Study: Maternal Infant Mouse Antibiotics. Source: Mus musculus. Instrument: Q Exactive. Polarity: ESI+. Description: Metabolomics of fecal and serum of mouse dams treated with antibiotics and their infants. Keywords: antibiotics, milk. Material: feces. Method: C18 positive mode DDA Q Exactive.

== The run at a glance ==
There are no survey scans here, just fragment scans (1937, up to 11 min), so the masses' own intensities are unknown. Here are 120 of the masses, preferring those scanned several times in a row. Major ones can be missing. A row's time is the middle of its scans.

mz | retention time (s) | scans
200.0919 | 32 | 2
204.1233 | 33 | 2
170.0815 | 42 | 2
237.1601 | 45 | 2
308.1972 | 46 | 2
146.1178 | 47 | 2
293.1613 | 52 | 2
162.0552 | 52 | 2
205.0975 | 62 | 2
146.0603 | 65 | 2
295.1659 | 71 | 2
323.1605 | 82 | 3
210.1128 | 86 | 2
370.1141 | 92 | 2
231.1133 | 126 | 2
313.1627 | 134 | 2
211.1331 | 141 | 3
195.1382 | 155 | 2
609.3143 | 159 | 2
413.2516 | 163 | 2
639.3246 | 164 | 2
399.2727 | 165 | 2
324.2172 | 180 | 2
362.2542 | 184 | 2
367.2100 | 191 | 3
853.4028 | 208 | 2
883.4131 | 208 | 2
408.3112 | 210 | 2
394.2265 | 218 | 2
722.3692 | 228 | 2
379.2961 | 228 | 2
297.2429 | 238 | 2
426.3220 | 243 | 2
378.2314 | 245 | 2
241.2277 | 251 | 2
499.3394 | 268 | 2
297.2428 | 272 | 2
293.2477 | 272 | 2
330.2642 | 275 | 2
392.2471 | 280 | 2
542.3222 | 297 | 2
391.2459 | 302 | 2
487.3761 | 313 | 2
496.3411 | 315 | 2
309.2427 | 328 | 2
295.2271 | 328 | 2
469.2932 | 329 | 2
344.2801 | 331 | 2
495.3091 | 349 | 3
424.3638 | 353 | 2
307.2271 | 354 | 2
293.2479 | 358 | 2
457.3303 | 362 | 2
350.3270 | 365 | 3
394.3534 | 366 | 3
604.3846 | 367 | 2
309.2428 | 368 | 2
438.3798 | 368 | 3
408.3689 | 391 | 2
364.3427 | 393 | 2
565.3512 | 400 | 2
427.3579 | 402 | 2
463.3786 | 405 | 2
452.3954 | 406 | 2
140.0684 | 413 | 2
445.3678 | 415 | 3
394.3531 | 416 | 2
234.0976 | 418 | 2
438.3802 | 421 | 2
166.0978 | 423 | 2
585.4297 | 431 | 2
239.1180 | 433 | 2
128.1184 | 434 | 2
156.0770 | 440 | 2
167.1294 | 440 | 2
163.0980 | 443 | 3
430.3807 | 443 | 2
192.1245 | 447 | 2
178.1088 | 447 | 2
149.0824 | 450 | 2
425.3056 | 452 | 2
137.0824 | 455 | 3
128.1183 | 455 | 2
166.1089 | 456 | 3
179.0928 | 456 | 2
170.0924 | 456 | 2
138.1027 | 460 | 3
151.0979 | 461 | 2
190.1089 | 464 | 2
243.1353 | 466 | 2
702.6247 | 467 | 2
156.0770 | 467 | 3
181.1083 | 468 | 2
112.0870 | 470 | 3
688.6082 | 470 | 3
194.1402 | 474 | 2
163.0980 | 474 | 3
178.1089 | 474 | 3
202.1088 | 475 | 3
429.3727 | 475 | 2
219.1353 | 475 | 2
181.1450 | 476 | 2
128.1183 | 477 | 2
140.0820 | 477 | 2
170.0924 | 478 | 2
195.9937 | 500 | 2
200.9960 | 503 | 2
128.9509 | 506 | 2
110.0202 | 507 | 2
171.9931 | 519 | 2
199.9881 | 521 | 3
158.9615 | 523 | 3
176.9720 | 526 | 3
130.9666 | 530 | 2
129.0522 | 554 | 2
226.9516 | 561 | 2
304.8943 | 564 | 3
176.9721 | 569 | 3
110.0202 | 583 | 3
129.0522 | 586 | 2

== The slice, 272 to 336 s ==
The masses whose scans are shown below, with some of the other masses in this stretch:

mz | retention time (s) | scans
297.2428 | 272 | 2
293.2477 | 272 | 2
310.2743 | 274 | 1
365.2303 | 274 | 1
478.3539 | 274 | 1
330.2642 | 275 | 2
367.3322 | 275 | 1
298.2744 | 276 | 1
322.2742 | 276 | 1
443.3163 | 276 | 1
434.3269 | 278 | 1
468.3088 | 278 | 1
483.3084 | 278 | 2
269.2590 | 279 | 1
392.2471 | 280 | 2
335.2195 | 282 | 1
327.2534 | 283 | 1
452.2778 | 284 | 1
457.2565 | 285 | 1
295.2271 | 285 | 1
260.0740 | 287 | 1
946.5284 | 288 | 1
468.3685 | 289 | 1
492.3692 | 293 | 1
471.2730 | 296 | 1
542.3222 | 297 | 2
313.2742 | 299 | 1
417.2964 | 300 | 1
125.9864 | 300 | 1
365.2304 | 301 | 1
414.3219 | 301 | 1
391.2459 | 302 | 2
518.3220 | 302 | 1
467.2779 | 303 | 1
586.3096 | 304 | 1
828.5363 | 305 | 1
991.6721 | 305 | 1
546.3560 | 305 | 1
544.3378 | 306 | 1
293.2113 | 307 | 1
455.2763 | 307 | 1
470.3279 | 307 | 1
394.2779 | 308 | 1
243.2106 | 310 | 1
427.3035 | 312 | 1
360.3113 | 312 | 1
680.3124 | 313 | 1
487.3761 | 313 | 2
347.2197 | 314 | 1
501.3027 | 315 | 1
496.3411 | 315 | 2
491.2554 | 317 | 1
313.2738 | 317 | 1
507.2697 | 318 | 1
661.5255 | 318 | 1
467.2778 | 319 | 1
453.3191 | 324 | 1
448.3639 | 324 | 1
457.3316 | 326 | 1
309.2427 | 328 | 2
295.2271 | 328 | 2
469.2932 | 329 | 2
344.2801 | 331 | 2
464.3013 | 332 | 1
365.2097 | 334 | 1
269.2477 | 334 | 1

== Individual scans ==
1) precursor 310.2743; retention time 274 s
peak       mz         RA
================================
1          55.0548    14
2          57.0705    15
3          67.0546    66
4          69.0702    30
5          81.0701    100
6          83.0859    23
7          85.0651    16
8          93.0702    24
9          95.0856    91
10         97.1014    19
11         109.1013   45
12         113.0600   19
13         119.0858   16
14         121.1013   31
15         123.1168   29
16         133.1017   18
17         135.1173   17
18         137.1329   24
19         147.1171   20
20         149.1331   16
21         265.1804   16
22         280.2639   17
A weak lead: FA 18:3 methyl ester, C19H32O2, [M+NH4]+. (p = 0.56).
Assigned peaks: 280.2639 = C18H34NO+ | 149.1331 = C11H17+ | 147.1171 = C11H15+ | 137.1329 = C10H17+ | 135.1173 = C10H15+ | 133.1017 = C10H13+ | 123.1168 = C9H15+ | 121.1013 = C9H13+ | 119.0858 = C9H11+ | 113.0600 = C6H9O2+ | 109.1013 = C8H13+ | 97.1014 = C7H13+ | 95.0856 = C7H11+ | 93.0702 = C7H9+ | 85.0651 = C5H9O+ | 83.0859 = C6H11+ | 81.0701 = C6H9+ | 69.0702 = C5H9+ | 67.0546 = C5H7+ | 57.0705 = C4H9+ | 55.0548 = C4H7+

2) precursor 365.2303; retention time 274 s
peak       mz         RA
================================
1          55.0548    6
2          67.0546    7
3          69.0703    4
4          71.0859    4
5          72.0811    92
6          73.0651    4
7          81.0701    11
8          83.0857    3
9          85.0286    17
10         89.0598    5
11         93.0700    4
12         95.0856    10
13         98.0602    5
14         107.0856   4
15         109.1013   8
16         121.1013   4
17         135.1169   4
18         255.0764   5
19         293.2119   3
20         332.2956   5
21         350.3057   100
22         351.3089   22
Best ion formula, uncertain: C19H34NaO5+. Another ion of the same compound would help confirm this. Some main peaks are unassigned, so the spectrum may be mixed.

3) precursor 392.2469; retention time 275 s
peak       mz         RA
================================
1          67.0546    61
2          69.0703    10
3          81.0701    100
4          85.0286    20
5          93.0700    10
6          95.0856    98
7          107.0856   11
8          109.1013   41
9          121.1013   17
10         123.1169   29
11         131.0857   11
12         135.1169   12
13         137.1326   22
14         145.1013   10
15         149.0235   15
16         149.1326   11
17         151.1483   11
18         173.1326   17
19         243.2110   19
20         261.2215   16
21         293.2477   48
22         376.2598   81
Ion C19H38NO5S+, likely [M+NH4]+ of C19H34O5S; structure open. (p = 0.76).
Assigned peaks: 293.2477 = C19H33O2+ | 261.2215 = C18H29O+ | 243.2110 = C18H27+ | 173.1326 = C13H17+ | 151.1483 = C11H19+ | 149.1326 = C11H17+ | 149.0235 = C8H5O3+ | 145.1013 = C11H13+ | 137.1326 = C10H17+ | 135.1169 = C10H15+ | 131.0857 = C10H11+ | 123.1169 = C9H15+ | 121.1013 = C9H13+ | 109.1013 = C8H13+ | 107.0856 = C8H11+ | 95.0856 = C7H11+ | 93.0700 = C7H9+ | 85.0286 = C4H5O2+ | 81.0701 = C6H9+ | 69.0703 = C5H9+ | 67.0546 = C5H7+

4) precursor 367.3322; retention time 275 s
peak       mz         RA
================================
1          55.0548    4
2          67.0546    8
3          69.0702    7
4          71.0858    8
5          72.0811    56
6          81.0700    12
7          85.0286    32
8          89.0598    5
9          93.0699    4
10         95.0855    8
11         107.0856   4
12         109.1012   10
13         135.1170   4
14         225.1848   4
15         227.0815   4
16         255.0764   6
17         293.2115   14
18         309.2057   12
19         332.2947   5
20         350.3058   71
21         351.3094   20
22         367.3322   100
A weak lead: FA 18:2;O amide of putrescine, C22H42N2O2, [M+H]+. (p = 0.83).
Assigned peaks: 367.3322 = C22H43N2O2+ (precursor) | 350.3058 = C22H40NO2+ | 332.2947 = C22H38NO+ | 225.1848 = C14H25O2+ | 135.1170 = C10H15+ | 109.1012 = C8H13+ | 107.0856 = C8H11+ | 95.0855 = C7H11+ | 93.0699 = C7H9+ | 85.0286 = C4H5O2+ | 81.0700 = C6H9+ | 72.0811 = C4H10N+ | 71.0858 = C5H11+ | 69.0702 = C5H9+ | 67.0546 = C5H7+ | 55.0548 = C4H7+

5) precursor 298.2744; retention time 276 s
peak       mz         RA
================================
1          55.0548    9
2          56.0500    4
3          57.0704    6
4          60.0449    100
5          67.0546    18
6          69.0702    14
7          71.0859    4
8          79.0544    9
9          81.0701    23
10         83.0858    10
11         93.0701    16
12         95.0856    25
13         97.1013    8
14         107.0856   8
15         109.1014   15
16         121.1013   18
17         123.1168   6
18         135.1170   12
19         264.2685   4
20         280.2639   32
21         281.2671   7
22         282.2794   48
The ion is C18H36NO2+. (p = 1.00).
Assigned peaks: 280.2639 = C18H34NO+ | 135.1170 = C10H15+ | 123.1168 = C9H15+ | 121.1013 = C9H13+ | 109.1014 = C8H13+ | 107.0856 = C8H11+ | 97.1013 = C7H13+ | 95.0856 = C7H11+ | 93.0701 = C7H9+ | 83.0858 = C6H11+ | 81.0701 = C6H9+ | 79.0544 = C6H7+ | 69.0702 = C5H9+ | 67.0546 = C5H7+ | 60.0449 = C2H6NO+ | 57.0704 = C4H9+ | 55.0548 = C4H7+

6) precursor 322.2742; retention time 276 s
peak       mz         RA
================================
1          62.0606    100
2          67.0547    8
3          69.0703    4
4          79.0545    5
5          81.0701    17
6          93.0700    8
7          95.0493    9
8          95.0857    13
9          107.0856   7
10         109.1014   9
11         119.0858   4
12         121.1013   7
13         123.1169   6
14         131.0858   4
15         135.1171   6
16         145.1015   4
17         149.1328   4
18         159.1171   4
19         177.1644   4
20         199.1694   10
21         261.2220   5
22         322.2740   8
A weak lead: NAE 18:3, C20H35NO2, [M+H]+. (p = 0.96).
Assigned peaks: 322.2740 = C20H36NO2+ (precursor) | 261.2220 = C18H29O+ | 199.1694 = C12H23O2+ | 177.1644 = C13H21+ | 135.1171 = C10H15+ | 131.0858 = C10H11+ | 123.1169 = C9H15+ | 121.1013 = C9H13+ | 109.1014 = C8H13+ | 107.0856 = C8H11+ | 95.0857 = C7H11+ | 95.0493 = C6H7O+ | 93.0700 = C7H9+ | 81.0701 = C6H9+ | 79.0545 = C6H7+ | 69.0703 = C5H9+ | 67.0547 = C5H7+ | 62.0606 = C2H8NO+

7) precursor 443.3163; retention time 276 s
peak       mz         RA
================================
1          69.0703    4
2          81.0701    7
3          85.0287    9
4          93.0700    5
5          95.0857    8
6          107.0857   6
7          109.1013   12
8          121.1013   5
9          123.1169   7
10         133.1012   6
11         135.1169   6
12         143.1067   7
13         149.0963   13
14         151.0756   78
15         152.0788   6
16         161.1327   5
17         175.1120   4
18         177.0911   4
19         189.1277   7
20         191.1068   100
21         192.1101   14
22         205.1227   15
Ion C28H43O4+, likely [M+H]+ of C28H42O4; structure open. (p = 0.88). Likely class: Prenol lipids.
Candidates for C28H42O4 [M+H]+, with the chance of each: CC(=CCCC1(C)CCc2c(C)c(O)cc(C)c2O1)CCC=C(C)CCCC(C)C(=O)O (14%) | CC(=CCCC1(C)CCc2cc(O)c(C)c(C)c2O1)CCC=C(C)CCCC(C)C(=O)O (in silico) (10%) | COC(=O)C(C)CCCC(C)=CCCC(C)=CCCC1(C)CCc2cc(O)cc(C)c2O1 (8%) | COc1cc(C)c2c(c1)CCC(C)(CCC=C(C)CCC=C(C)CCCC(C)C(=O)O)O2 (7%) | something else (61%)
Assigned peaks: 205.1227 = C13H17O2+ | 191.1068 = C12H15O2+ | 189.1277 = C13H17O+ | 177.0911 = C11H13O2+ | 175.1120 = C12H15O+ | 161.1327 = C12H17+ | 151.0756 = C9H11O2+ | 149.0963 = C10H13O+ | 143.1067 = C8H15O2+ | 135.1169 = C10H15+ | 133.1012 = C10H13+ | 123.1169 = C9H15+ | 121.1013 = C9H13+ | 109.1013 = C8H13+ | 107.0857 = C8H11+ | 95.0857 = C7H11+ | 93.0700 = C7H9+ | 85.0287 = C4H5O2+ | 81.0701 = C6H9+ | 69.0703 = C5H9+

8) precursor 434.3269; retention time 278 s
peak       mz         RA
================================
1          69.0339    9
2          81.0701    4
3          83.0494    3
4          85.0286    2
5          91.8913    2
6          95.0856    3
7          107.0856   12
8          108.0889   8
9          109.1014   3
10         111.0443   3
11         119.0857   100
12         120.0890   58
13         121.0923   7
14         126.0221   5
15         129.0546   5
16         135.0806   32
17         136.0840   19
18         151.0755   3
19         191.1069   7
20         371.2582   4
Best ion formula, uncertain: C26H44NO4+. A better scan would help confirm this. (p = 0.76).
Assigned peaks: 371.2582 = C24H35O3+ | 191.1069 = C12H15O2+ | 135.0806 = C9H11O+ | 129.0546 = C6H9O3+ | 119.0857 = C9H11+ | 107.0856 = C8H11+ | 81.0701 = C6H9+ | 69.0339 = C4H5O+

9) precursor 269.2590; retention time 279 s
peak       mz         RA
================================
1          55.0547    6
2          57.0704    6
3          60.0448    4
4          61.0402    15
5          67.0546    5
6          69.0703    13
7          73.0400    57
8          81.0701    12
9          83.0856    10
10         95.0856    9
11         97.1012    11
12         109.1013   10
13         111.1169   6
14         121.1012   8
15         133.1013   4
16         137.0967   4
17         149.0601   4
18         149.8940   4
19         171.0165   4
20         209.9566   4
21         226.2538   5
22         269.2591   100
Ion C16H33N2O+, likely [M+H]+ of C16H32N2O; structure open. (p = 0.77).
Assigned peaks: 269.2591 = C16H33N2O+ (precursor) | 226.2538 = C15H32N+ | 137.0967 = C9H13O+ | 133.1013 = C10H13+ | 121.1012 = C9H13+ | 111.1169 = C8H15+ | 109.1013 = C8H13+ | 97.1012 = C7H13+ | 95.0856 = C7H11+ | 83.0856 = C6H11+ | 81.0701 = C6H9+ | 73.0400 = C2H5N2O+ | 69.0703 = C5H9+ | 67.0546 = C5H7+ | 60.0448 = C2H6NO+ | 57.0704 = C4H9+ | 55.0547 = C4H7+

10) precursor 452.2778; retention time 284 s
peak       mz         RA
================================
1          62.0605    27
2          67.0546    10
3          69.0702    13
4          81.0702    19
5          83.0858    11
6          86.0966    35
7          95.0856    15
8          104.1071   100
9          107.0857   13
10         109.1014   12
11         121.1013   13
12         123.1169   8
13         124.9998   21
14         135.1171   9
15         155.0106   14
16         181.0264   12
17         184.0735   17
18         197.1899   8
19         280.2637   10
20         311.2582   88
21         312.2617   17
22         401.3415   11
The ion is C21H43NO7P+. (p = 0.99). Likely class: Glycerophospholipids.
Assigned peaks: 311.2582 = C19H35O3+ | 280.2637 = C18H34NO+ | 197.1899 = C13H25O+ | 184.0735 = C5H15NO4P+ | 181.0264 = C5H10O5P+ | 155.0106 = C3H8O5P+ | 135.1171 = C10H15+ | 124.9998 = C2H6O4P+ | 123.1169 = C9H15+ | 121.1013 = C9H13+ | 109.1014 = C8H13+ | 107.0857 = C8H11+ | 104.1071 = C5H14NO+ | 95.0856 = C7H11+ | 86.0966 = C5H12N+ | 83.0858 = C6H11+ | 81.0702 = C6H9+ | 69.0702 = C5H9+ | 67.0546 = C5H7+ | 62.0605 = C2H8NO+

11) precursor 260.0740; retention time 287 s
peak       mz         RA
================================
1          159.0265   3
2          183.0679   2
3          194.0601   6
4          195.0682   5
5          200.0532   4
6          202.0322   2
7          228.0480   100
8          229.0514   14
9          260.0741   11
Ion C14H14NO2S+, likely [M+H]+ of C14H13NO2S; structure open. (p = 0.94).
Assigned peaks: 260.0741 = C14H14NO2S+ (precursor) | 228.0480 = C13H10NOS+ | 200.0532 = C12H10NS+ | 194.0601 = C13H8NO+

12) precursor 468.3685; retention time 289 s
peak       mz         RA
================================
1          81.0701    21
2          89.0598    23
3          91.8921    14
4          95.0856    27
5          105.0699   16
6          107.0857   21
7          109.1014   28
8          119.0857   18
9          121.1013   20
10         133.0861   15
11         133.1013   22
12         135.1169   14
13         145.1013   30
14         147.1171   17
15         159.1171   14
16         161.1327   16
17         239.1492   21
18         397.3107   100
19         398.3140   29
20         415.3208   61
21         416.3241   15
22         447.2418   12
The ion is C27H50NO5+. (p = 1.00). Likely class: Steroids and steroid derivatives.
Assigned peaks: 415.3208 = C27H43O3+ | 397.3107 = C27H41O2+ | 161.1327 = C12H17+ | 159.1171 = C12H15+ | 147.1171 = C11H15+ | 145.1013 = C11H13+ | 135.1169 = C10H15+ | 133.1013 = C10H13+ | 121.1013 = C9H13+ | 119.0857 = C9H11+ | 109.1014 = C8H13+ | 107.0857 = C8H11+ | 105.0699 = C8H9+ | 95.0856 = C7H11+ | 81.0701 = C6H9+

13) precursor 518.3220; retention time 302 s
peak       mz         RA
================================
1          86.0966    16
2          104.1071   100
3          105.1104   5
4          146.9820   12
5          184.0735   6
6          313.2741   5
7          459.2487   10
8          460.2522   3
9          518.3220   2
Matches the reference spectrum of LPC 16:0: C24H50NO7P, ion [M+Na]+. Belongs to lysophosphatidylcholine.
Assigned peaks: 518.3220 = C24H50NNaO7P+ (precursor) | 459.2487 = C21H41NaO7P+ | 313.2741 = C19H37O3+ | 146.9820 = C2H5NaO4P+ | 104.1071 = C5H14NO+ | 86.0966 = C5H12N+

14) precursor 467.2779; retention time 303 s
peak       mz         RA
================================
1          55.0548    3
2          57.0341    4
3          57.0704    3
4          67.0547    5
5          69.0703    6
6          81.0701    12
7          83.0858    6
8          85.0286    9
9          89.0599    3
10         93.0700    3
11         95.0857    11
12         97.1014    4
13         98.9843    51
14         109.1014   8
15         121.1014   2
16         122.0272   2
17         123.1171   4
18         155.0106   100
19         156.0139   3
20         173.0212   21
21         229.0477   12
The ion is C22H44O8P+. (p = 0.99). Likely class: Glycerophospholipids.
Assigned peaks: 229.0477 = C6H14O7P+ | 173.0212 = C3H10O6P+ | 155.0106 = C3H8O5P+ | 123.1171 = C9H15+ | 109.1014 = C8H13+ | 98.9843 = H4O4P+ | 97.1014 = C7H13+ | 95.0857 = C7H11+ | 85.0286 = C4H5O2+ | 83.0858 = C6H11+ | 81.0701 = C6H9+ | 69.0703 = C5H9+ | 67.0547 = C5H7+

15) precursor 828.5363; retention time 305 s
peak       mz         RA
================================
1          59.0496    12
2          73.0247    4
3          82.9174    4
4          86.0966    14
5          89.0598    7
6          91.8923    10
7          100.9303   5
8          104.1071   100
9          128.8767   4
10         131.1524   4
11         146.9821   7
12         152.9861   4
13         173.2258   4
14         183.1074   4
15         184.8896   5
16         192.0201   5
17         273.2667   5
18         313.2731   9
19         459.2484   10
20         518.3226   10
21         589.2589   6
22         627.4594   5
Small ions: 104.1071 C5H14NO+, 89.0598 C4H9O2+, 86.0966 C5H12N+, 59.0496 C3H7O+. Commonly read as 104.1071 (choline), though other structures fit. Formula: undetermined. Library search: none.

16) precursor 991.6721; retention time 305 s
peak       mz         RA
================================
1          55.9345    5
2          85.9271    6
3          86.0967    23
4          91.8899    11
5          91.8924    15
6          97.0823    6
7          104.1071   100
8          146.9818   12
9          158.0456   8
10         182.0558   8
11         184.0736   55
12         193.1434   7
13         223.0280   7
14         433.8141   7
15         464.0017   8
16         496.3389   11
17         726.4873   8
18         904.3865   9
Comes out with scan 13, and the two masses fit one molecule, C24H50NO7P, as [M+Na]+ there and [2M+H]+ here. Likely the lipid LPC 16:0 (C24H50NO7P, [2M+H]+). Another ion of the same compound would help confirm this. (p = 0.75).
Assigned peaks: 223.0280 = C7H13O4P2+ | 193.1434 = C9H21O4+ | 184.0736 = C5H15NO4P+ | 158.0456 = C6H8NO4+ | 104.1071 = C5H14NO+ | 86.0967 = C5H12N+

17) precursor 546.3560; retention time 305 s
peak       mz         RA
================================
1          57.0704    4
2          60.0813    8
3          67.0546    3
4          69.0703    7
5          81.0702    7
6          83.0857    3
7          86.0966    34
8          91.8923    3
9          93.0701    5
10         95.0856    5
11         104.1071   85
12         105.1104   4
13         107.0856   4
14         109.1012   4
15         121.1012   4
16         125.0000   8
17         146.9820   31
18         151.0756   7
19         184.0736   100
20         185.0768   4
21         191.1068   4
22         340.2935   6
The ion is C28H53NO7P+. (p = 0.94). Likely class: Glycerophospholipids.
Assigned peaks: 184.0736 = C5H15NO4P+ | 151.0756 = C9H11O2+ | 125.0000 = C2H6O4P+ | 109.1012 = C8H13+ | 107.0856 = C8H11+ | 104.1071 = C5H14NO+ | 95.0856 = C7H11+ | 93.0701 = C7H9+ | 86.0966 = C5H12N+ | 81.0702 = C6H9+ | 69.0703 = C5H9+ | 60.0813 = C3H10N+

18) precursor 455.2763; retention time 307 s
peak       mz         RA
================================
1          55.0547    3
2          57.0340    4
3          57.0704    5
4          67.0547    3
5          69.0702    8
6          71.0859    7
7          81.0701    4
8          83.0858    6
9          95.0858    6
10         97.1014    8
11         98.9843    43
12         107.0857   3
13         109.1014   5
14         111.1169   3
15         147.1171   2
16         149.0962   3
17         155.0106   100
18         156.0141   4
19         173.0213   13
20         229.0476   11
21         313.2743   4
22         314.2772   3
Ion C21H44O8P+, likely [M+H]+ of C21H43O8P; structure open. (p = 0.96). Likely class: Glycerophospholipids.
Assigned peaks: 313.2743 = C19H37O3+ | 229.0476 = C6H14O7P+ | 173.0213 = C3H10O6P+ | 155.0106 = C3H8O5P+ | 109.1014 = C8H13+ | 98.9843 = H4O4P+ | 97.1014 = C7H13+ | 95.0858 = C7H11+ | 83.0858 = C6H11+ | 81.0701 = C6H9+ | 71.0859 = C5H11+ | 69.0702 = C5H9+ | 57.0704 = C4H9+

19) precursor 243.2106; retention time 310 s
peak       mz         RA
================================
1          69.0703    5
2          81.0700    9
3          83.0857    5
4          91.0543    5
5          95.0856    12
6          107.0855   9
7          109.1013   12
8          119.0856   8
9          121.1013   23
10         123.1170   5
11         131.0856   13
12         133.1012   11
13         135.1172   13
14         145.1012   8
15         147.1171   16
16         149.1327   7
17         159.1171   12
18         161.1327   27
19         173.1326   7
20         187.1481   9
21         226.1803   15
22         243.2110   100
The ion is C18H27+. (p = 1.00).
Candidates for C18H28O [M+H-H2O]+, with the chance of each: CCC=CCC=CCC=CC=CC(O)CC=CCC (in silico) (4%) | CCC=CCC=CC=CC(O)CC=CCC=CCC (in silico) (3%) | CCC=CCC=CCC=CCC=CC=CC(O)CC (in silico) (3%) | something else (90%)
Assigned peaks: 243.2110 = C18H27+ (precursor) | 187.1481 = C14H19+ | 173.1326 = C13H17+ | 161.1327 = C12H17+ | 159.1171 = C12H15+ | 149.1327 = C11H17+ | 147.1171 = C11H15+ | 145.1012 = C11H13+ | 135.1172 = C10H15+ | 133.1012 = C10H13+ | 131.0856 = C10H11+ | 123.1170 = C9H15+ | 121.1013 = C9H13+ | 119.0856 = C9H11+ | 109.1013 = C8H13+ | 107.0855 = C8H11+ | 95.0856 = C7H11+ | 91.0543 = C7H7+ | 83.0857 = C6H11+ | 81.0700 = C6H9+ | 69.0703 = C5H9+

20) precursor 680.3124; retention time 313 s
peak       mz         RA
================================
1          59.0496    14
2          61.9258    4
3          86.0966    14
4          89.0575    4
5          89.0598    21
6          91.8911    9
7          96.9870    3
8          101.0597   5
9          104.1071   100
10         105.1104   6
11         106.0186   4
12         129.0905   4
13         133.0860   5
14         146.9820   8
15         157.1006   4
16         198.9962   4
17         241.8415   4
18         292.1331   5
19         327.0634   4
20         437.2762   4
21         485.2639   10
Small ions: 133.0860 C6H13O3+, 104.1071 C5H14NO+, 101.0597 C5H9O2+, 89.0598 C4H9O2+, 86.0966 C5H12N+, 59.0496 C3H7O+. Commonly read as 104.1071 (choline), 89.0598 (polyethylene glycol unit), though other structures fit. Formula: undetermined. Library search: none.

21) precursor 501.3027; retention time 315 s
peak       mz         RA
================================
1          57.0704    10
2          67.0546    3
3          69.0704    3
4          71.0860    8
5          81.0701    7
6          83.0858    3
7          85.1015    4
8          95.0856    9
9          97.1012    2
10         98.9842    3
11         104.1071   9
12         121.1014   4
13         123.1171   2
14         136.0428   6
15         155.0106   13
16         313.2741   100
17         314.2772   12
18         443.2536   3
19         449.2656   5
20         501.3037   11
Small ions: 104.1071 C5H14NO+, 95.0856 C7H11+, 81.0701 C6H9+, 71.0860 C5H11+, 57.0704 C4H9+. Formula: undetermined. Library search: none.

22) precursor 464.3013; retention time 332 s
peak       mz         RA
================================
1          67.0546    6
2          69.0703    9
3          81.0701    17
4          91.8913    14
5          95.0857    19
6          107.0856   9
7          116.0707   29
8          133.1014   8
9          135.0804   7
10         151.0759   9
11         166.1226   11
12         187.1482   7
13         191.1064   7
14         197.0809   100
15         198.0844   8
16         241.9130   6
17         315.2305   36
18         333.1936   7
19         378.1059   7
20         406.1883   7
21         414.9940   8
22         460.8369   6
Best ion formula, uncertain: C26H42NO6+. (p = 0.82).
Assigned peaks: 197.0809 = C10H13O4+ | 191.1064 = C12H15O2+ | 187.1482 = C14H19+ | 166.1226 = C10H16NO+ | 151.0759 = C9H11O2+ | 135.0804 = C9H11O+ | 133.1014 = C10H13+ | 116.0707 = C5H10NO2+ | 107.0856 = C8H11+ | 95.0857 = C7H11+ | 81.0701 = C6H9+ | 69.0703 = C5H9+ | 67.0546 = C5H7+

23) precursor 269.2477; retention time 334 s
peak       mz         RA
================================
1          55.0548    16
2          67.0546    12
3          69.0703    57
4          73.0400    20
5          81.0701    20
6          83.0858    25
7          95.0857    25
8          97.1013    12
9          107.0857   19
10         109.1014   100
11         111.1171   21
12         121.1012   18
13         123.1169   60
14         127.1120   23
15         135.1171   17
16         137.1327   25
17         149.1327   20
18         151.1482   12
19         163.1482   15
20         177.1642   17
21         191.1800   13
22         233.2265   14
Ion C17H33O2+, likely [M+H]+ of C17H32O2; structure open. (p = 0.86).
Candidates for C17H32O2 [M+H]+, with the chance of each: CC(O)CC1C(C)(O)CCC2C(C)(C)CCCC21C (16%) | something else (84%)
Assigned peaks: 233.2265 = C17H29+ | 191.1800 = C14H23+ | 151.1482 = C11H19+ | 137.1327 = C10H17+ | 135.1171 = C10H15+ | 127.1120 = C8H15O+ | 123.1169 = C9H15+ | 121.1012 = C9H13+ | 111.1171 = C8H15+ | 109.1014 = C8H13+ | 107.0857 = C8H11+ | 97.1013 = C7H13+ | 95.0857 = C7H11+ | 83.0858 = C6H11+ | 81.0701 = C6H9+ | 69.0703 = C5H9+ | 67.0546 = C5H7+ | 55.0548 = C4H7+

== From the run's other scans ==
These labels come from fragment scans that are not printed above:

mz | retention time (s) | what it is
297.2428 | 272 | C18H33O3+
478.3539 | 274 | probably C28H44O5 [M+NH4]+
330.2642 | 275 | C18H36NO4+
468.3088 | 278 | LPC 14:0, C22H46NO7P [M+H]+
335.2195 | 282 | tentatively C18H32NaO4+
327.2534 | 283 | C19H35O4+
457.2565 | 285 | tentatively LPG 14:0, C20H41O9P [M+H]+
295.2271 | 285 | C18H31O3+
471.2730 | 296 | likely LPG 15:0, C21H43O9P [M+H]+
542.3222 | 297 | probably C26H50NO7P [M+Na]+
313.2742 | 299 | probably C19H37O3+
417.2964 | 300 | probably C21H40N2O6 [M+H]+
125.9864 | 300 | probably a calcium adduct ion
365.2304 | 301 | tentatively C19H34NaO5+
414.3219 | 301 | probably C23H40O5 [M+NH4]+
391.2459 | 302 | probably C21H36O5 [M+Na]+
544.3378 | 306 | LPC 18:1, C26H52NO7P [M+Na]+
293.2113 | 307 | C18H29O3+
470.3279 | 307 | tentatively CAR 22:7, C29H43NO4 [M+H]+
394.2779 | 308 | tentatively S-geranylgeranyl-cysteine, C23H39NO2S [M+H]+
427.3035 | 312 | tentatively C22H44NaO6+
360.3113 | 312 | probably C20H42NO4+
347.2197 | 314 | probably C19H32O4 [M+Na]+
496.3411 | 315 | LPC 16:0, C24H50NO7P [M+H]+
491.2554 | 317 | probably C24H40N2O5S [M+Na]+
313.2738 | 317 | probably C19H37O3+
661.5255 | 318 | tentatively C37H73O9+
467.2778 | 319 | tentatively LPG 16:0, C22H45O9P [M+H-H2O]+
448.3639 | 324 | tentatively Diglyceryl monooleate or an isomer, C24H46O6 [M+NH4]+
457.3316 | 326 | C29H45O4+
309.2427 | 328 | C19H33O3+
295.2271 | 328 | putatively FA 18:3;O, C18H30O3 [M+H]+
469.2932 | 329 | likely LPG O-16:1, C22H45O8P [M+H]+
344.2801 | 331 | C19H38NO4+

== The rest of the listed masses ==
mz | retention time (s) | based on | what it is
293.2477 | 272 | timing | probably [M+H]+ of the molecule that gives 310.2743 (tentatively FA 18:3 methyl ester)
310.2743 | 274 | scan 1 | tentatively FA 18:3 methyl ester, C19H32O2 [M+NH4]+
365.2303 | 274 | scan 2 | tentatively C19H34NaO5+ (the spectrum may be mixed)
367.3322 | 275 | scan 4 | tentatively FA 18:2;O amide of putrescine, C22H42N2O2 [M+H]+
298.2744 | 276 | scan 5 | C18H36NO2+
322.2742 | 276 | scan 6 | tentatively NAE 18:3, C20H35NO2 [M+H]+
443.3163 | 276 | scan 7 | probably C28H42O4 [M+H]+
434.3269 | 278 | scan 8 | tentatively C26H44NO4+
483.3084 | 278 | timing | probably [M+Na]+ of the molecule that gives 478.3539 (C28H44O5)
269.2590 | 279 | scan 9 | probably C16H32N2O [M+H]+
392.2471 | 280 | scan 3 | probably C19H34O5S [M+NH4]+
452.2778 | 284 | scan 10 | C21H43NO7P+
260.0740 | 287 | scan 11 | probably C14H13NO2S [M+H]+
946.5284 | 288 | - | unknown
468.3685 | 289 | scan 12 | C27H50NO5+
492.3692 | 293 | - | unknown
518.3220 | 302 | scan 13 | putatively LPC 16:0, C24H50NO7P [M+Na]+
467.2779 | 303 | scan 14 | C22H44O8P+
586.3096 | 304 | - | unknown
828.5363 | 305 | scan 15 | unknown
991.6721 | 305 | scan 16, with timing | probably [2M+H]+ of the molecule that gives 518.3220 (putatively LPC 16:0)
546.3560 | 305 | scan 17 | C28H53NO7P+
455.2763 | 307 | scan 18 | probably C21H43O8P [M+H]+
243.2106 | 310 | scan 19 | C18H27+
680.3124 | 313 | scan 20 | unknown
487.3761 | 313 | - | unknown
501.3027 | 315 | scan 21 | unknown
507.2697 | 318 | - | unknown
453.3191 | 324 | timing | probably [M+Na]+ of the molecule that gives 448.3639 (tentatively Diglyceryl monooleate or an isomer)
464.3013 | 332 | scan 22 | tentatively C26H42NO6+
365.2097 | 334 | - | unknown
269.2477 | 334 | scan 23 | probably C17H32O2 [M+H]+

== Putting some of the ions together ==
- At 274 s, 2 masses probably come from one molecule, tentatively FA 18:3 methyl ester (C19H32O2): 310.2743 [M+NH4]+ and 293.2477 [M+H]+.
- At 274 s, 2 masses probably come from one molecule, C28H44O5: 478.3539 [M+NH4]+ and 483.3084 [M+Na]+.
- At 302 s, 2 masses probably come from one molecule, putatively LPC 16:0 (C24H50NO7P): 518.3220 [M+Na]+ and 991.6721 [2M+H]+.
- At 324 s, 2 masses probably come from one molecule, tentatively Diglyceryl monooleate or an isomer (C24H46O6): 448.3639 [M+NH4]+ and 453.3191 [M+Na]+.